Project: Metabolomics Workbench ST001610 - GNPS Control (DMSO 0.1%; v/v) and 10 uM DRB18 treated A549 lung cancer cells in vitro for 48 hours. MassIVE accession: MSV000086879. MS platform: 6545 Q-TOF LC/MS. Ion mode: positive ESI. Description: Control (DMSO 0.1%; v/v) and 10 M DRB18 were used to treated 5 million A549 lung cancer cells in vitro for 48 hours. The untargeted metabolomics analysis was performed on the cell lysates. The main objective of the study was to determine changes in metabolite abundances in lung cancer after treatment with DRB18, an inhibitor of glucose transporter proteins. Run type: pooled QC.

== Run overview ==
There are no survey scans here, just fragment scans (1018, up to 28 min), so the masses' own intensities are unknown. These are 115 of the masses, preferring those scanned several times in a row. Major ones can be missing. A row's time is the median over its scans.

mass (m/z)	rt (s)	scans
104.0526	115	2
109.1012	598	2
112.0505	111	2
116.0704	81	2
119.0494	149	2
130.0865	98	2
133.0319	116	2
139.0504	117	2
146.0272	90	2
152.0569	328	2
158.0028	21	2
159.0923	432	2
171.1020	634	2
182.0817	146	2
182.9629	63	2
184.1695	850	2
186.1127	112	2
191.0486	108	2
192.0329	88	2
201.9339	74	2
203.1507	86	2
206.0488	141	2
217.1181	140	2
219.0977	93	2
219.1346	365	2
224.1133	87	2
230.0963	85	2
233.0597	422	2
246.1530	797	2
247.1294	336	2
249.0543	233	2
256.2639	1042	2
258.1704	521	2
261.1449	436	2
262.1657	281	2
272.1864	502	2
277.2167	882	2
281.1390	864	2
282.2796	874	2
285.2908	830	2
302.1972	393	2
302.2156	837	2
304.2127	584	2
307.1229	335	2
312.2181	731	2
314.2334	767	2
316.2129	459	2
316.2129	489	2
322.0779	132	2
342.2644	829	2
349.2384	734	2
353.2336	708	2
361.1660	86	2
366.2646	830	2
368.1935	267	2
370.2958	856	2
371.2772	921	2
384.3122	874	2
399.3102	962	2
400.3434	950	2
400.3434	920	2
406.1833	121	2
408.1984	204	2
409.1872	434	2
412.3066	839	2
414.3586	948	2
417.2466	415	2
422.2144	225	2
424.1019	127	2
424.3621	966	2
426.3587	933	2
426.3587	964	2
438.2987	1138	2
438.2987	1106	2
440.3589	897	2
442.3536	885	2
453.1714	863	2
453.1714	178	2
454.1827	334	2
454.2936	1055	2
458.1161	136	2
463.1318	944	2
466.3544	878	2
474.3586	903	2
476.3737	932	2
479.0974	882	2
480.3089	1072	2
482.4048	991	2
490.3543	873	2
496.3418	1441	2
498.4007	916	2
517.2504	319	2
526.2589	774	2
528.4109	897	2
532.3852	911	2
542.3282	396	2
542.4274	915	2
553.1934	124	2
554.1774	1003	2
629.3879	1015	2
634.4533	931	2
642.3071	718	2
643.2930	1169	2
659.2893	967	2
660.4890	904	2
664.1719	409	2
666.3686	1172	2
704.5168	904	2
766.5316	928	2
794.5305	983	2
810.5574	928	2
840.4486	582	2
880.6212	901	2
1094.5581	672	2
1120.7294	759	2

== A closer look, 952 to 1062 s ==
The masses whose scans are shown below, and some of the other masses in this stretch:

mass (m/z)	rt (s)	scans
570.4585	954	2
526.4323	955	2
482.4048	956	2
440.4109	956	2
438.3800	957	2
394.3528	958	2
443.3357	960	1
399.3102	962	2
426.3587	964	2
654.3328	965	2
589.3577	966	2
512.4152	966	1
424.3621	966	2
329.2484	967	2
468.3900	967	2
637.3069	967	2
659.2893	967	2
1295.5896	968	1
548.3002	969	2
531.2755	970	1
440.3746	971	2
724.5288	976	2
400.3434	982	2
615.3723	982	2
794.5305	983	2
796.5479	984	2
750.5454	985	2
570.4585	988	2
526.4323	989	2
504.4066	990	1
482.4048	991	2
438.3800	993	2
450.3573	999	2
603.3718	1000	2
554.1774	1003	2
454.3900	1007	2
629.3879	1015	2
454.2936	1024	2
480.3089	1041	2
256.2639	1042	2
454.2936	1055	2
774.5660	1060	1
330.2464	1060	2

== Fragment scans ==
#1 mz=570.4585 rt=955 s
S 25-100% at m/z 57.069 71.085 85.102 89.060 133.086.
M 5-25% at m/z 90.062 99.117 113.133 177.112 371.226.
Tentatively CCCCCCCCCCCCCOCCOCCOCCOCCOCCOCCOCCOCCO or a related isomer (C29H60O9, [M+NH4]+). Estimated probability 0.52. Class: Organooxygen compounds.
Peaks:
- 57.069 C4H9+
- 71.085 C5H11+
- 85.102 C6H13+
- 89.060 C4H9O2+
- 99.117 C7H15+
- 113.133 C8H17+
- 133.086 C6H13O3+
- 177.112 C8H17O4+
- 371.226 C16H35O9+ loss of C13H29N
Structure candidates for C29H60O9 [M+NH4]+, most likely first:
- CCCCCCCCCCCCCOCCOCCOCCOCCOCCOCCOCCOCCO 0.41
- CC(C)CCCCCCCCCCOCCOCCOCCOCCOCCOCCOCCOCCO 0.10
- something else 0.49

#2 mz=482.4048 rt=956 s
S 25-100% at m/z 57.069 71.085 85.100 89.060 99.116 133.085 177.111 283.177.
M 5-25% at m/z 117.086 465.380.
C25H56NO7+; most likely C25H52O7 as [M+NH4]+. No structure assigned. Estimated probability 0.96. Class: Organooxygen compounds.
Peaks:
- 57.069 C4H9+
- 71.085 C5H11+
- 99.116 C7H15+
- 283.177 C12H27O7+ loss of C13H29N
- 465.380 C25H53O7+ loss of NH3

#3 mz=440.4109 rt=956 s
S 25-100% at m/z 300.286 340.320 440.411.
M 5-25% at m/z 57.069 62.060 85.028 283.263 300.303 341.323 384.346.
Ion formula probably C27H54NO3+. Estimated probability 0.80.
Peaks:
- 57.069 C4H9+
- 62.060 C2H8NO+
- 85.028 C4H5O2+
- 283.263 C18H35O2+ loss of C9H19NO
- 340.320 C21H42NO2+ loss of C6H12O
- 384.346 C23H46NO3+ loss of C4H8
- 440.411 C27H54NO3+ (precursor)

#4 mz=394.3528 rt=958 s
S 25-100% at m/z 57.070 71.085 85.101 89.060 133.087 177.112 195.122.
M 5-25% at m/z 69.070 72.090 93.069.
C21H48NO5+; most likely C21H44O5 as [M+NH4]+. No structure assigned. Estimated probability 0.95. Class: Organooxygen compounds.
Peaks:
- 57.070 C4H9+
- 69.070 C5H9+
- 71.085 C5H11+
- 85.101 C6H13+
- 93.069 C7H9+
- 195.122 C8H19O5+ loss of C13H29N

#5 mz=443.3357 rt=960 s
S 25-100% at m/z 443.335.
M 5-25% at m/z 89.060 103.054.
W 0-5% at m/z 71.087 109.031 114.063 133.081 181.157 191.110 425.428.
Ion formula probably C23H48NaO6+. This ion alone may not settle the call.

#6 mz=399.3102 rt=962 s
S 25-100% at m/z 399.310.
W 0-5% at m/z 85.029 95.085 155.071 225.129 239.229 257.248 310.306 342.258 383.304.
Elutes with scan 4, and the two masses fit one molecule, C21H44O5, as [M+NH4]+ there and [M+Na]+ here. So this ion is probably C21H44NaO5+.

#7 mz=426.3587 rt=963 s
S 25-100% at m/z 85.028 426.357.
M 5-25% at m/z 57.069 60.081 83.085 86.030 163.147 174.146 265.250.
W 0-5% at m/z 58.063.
Small ions: 85.028 C4H5O2+, 83.085 C6H11+, 60.081 C3H10N+, 57.069 C4H9+. Often a marker: 85.028 (the acylcarnitine marker); isomers are possible. Formula candidates: C25H48NO4+, score 0.46.

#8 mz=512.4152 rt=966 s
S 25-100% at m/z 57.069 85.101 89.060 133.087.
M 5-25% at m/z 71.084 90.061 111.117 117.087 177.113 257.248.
Tentatively Dodecylheptaglycol, CCCCCCCCCCCCOCCOCCOCCOCCOCCOCCOCCO or a related isomer (C26H54O8, [M+NH4]+). Estimated probability 0.52. Class: Organooxygen compounds.
Peaks:
- 57.069 C4H9+
- 85.101 C6H13+
- 89.060 C4H9O2+
- 111.117 C8H15+
- 133.087 C6H13O3+
- 257.248 C16H33O2+
Structure candidates for C26H54O8 [M+NH4]+, most likely first:
- Dodecylheptaglycol, CCCCCCCCCCCCOCCOCCOCCOCCOCCOCCOCCO 0.32
- something else 0.68

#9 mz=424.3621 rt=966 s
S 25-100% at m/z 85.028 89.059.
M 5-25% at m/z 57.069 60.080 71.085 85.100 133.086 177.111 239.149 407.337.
Tentatively Laureth-5, CCCCCCCCCCCCOCCOCCOCCOCCOCCO or a related isomer (C22H46O6, [M+NH4]+). Estimated probability 0.65. Class: Organooxygen compounds.
Peaks:
- 57.069 C4H9+
- 71.085 C5H11+
- 85.028 C4H5O2+
- 85.100 C6H13+
- 239.149 C10H23O6+ loss of C12H27N
- 407.337 C22H47O6+ loss of NH3

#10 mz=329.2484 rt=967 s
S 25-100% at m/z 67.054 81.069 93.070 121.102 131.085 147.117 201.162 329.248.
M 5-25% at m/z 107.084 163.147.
Composition C22H33O2+; not identified further. Estimated probability 0.99.
Peaks:
- 67.054 C5H7+
- 81.069 C6H9+
- 93.070 C7H9+
- 131.085 C10H11+ loss of C12H22O2
- 147.117 C11H15+ loss of C11H18O2
- 163.147 C12H19+ loss of C10H14O2
- 329.248 C22H33O2+ (precursor)

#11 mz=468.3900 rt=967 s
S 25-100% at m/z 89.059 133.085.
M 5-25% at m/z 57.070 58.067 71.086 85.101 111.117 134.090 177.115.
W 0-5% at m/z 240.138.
Tentatively Hexaethylene glycol monododecyl ether, CCCCCCCCCCCCOCCOCCOCCOCCOCCOCCO or a related isomer (C24H50O7, [M+NH4]+). Estimated probability 0.52. Class: Organooxygen compounds.
Peaks:
- 57.070 C4H9+
- 71.086 C5H11+
- 85.101 C6H13+
- 111.117 C8H15+
- 177.115 C11H15NO+•
Structure candidates for C24H50O7 [M+NH4]+, most likely first:
- Hexaethylene glycol monododecyl ether, CCCCCCCCCCCCOCCOCCOCCOCCOCCOCCO 0.33
- something else 0.67

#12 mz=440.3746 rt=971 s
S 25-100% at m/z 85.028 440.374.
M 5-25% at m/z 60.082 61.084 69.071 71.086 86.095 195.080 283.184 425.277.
Lipid: CAR 19:1 (C26H49NO4, [M+H]+). Double-bond position and branching are not determined.
Peaks:
- 69.071 C5H9+
- 71.086 C5H11+
- 85.028 C4H5O2+
- 440.374 C26H50NO4+ (precursor)

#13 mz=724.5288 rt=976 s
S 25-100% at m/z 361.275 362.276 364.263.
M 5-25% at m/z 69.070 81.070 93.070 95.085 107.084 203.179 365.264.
Composition C41H75NO7P+; not identified further. Estimated probability 1.00. Class: Glycerophospholipids.
Peaks:
- 69.070 C5H9+
- 81.070 C6H9+
- 93.070 C7H9+
- 95.085 C7H11+
- 203.179 C15H23+
- 361.275 C23H37O3+
- 364.263 C25H34NO+

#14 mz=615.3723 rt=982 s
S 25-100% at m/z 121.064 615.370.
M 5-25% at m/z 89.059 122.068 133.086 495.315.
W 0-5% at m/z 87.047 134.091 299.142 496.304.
Small ions: 133.086 C6H13O3+, 89.059 C4H9O2+. Often a marker: 133.086 (polyethylene glycol unit), 89.059 (polyethylene glycol unit); isomers are possible.

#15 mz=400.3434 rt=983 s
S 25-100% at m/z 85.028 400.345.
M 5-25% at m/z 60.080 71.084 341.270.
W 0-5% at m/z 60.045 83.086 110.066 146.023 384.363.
Level 3: CAR 16:0 | C23H45NO4 | [M+H]+. The spectrum gives chain length, not branching or attachment site.
Peaks:
- 60.080 C3H10N+
- 83.086 C6H11+
- 85.028 C4H5O2+
- 341.270 C20H37O4+ loss of C3H9N
- 400.345 C23H46NO4+ (precursor)

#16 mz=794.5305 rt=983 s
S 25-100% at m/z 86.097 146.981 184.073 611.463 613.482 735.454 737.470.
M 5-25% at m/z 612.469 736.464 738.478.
Composition C42H78NNaO9P+; not identified further. Estimated probability 0.92. Class: Glycerophospholipids.
Peaks:
- 86.097 C5H12N+
- 146.981 C2H5NaO4P+
- 735.454 C39H69NaO9P+ loss of C3H9N
- 736.464 C39H70NaO9P+•
- 737.470 C39H71NaO9P+ loss of C3H7N

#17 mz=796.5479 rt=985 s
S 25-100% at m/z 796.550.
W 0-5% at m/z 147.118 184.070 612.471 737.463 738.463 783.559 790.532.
Ion formula probably C42H80NNaO9P+. Estimated probability 0.61.
Peaks:
- 147.118 C11H15+
- 738.463 C38H70NNaO9P+ loss of C4H10
- 796.550 C42H80NNaO9P+ (precursor)

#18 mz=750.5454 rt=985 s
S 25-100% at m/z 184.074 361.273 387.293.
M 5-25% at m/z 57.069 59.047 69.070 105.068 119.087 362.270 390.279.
Composition C43H77NO7P+; not identified further. Estimated probability 0.98. Class: Glycerophospholipids.
Peaks:
- 57.069 C4H9+
- 69.070 C5H9+
- 184.074 C5H15NO4P+
- 361.273 C23H37O3+
- 362.270 C22H36NO3+
- 387.293 C28H37N+•
- 390.279 C27H36NO+

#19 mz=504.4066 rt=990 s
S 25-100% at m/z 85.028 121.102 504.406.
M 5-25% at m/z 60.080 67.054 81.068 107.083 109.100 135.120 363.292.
Small ions: 121.102 C9H13+, 85.028 C4H5O2+, 67.054 C5H7+, 60.080 C3H10N+. Often a marker: 85.028 (the acylcarnitine marker); isomers are possible.

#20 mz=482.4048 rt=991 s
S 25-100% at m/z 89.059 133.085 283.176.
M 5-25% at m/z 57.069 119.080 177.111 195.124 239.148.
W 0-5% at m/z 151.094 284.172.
C25H56NO7+; most likely C25H52O7 as [M+NH4]+. No structure assigned. Estimated probability 0.81.
Peaks:
- 57.069 C4H9+
- 239.148 C10H23O6+
- 283.176 C12H27O7+ loss of C13H29N
- 284.172 C11H26NO7+ loss of C14H30
Structure candidates for C25H52O7 [M+NH4]+, most likely first:
- CCCCCCCCCCCCCOCCOCCOCCOCCOCCOCCO 0.13
- CCCCCCCCCCCC(C)OCCOCCOCCOCCOCCOCCO (in silico) 0.07
- something else 0.80

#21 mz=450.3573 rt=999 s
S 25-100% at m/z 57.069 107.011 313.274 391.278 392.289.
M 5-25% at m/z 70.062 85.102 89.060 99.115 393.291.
Small ions: 89.060 C4H9O2+, 85.102 C6H13+, 57.069 C4H9+. Often a marker: 89.060 (polyethylene glycol unit); isomers are possible.

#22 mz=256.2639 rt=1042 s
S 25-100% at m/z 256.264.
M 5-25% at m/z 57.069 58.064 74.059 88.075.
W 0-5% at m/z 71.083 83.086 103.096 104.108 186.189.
C16H34NO+; most likely C16H33NO as [M+H]+. No structure assigned.

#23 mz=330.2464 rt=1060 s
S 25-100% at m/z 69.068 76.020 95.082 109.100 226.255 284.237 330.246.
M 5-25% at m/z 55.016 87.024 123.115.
No confident match or formula.

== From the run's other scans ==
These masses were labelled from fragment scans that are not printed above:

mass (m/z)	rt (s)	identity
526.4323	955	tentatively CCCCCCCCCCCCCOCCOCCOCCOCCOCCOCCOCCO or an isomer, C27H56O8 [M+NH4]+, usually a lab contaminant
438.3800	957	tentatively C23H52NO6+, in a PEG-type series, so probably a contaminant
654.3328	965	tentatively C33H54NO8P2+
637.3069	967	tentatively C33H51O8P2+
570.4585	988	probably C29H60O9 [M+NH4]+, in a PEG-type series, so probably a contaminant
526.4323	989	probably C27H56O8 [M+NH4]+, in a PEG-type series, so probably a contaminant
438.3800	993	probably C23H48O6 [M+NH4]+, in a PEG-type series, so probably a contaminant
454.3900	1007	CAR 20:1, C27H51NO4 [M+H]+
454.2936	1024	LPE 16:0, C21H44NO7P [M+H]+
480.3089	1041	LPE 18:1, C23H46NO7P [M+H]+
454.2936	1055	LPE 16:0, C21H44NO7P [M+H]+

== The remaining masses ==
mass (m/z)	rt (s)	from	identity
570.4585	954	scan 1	tentatively CCCCCCCCCCCCCOCCOCCOCCOCCOCCOCCOCCOCCO or an isomer, C29H60O9 [M+NH4]+, usually a lab contaminant
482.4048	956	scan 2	probably C25H52O7 [M+NH4]+, in a PEG-type series, so probably a contaminant
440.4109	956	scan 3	tentatively C27H54NO3+
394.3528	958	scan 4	probably C21H44O5 [M+NH4]+, in a PEG-type series, so probably a contaminant
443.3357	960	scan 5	tentatively C23H48NaO6+
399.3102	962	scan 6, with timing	probably [M+Na]+ of the molecule that gives 394.3528 (C21H44O5), in a PEG-type series, so probably a contaminant
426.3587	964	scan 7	unknown
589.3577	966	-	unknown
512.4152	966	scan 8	tentatively Dodecylheptaglycol or an isomer, C26H54O8 [M+NH4]+, usually a lab contaminant
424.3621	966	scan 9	tentatively Laureth-5 or an isomer, C22H46O6 [M+NH4]+, usually a lab contaminant
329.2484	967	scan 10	C22H33O2+
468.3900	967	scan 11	tentatively Hexaethylene glycol monododecyl ether or an isomer, C24H50O7 [M+NH4]+, usually a lab contaminant
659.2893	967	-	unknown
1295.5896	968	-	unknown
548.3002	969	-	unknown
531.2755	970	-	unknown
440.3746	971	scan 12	CAR 19:1, C26H49NO4 [M+H]+
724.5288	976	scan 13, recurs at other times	C41H75NO7P+ (perhaps background, or a peak's tail)
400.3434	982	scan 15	CAR 16:0, C23H45NO4 [M+H]+
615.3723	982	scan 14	unknown
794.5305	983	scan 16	C42H78NNaO9P+
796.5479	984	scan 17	tentatively C42H80NNaO9P+
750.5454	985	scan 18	C43H77NO7P+
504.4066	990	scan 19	unknown
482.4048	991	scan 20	probably C25H52O7 [M+NH4]+, in a PEG-type series, so probably a contaminant
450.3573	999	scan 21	unknown
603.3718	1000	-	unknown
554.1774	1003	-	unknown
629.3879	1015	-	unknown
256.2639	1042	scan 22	probably C16H33NO [M+H]+
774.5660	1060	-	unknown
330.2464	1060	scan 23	unknown

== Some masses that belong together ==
- At 958 s, 2 masses probably come from one molecule, C21H44O5, in a PEG-type series, so probably a contaminant: 394.3528 [M+NH4]+ and 399.3102 [M+Na]+.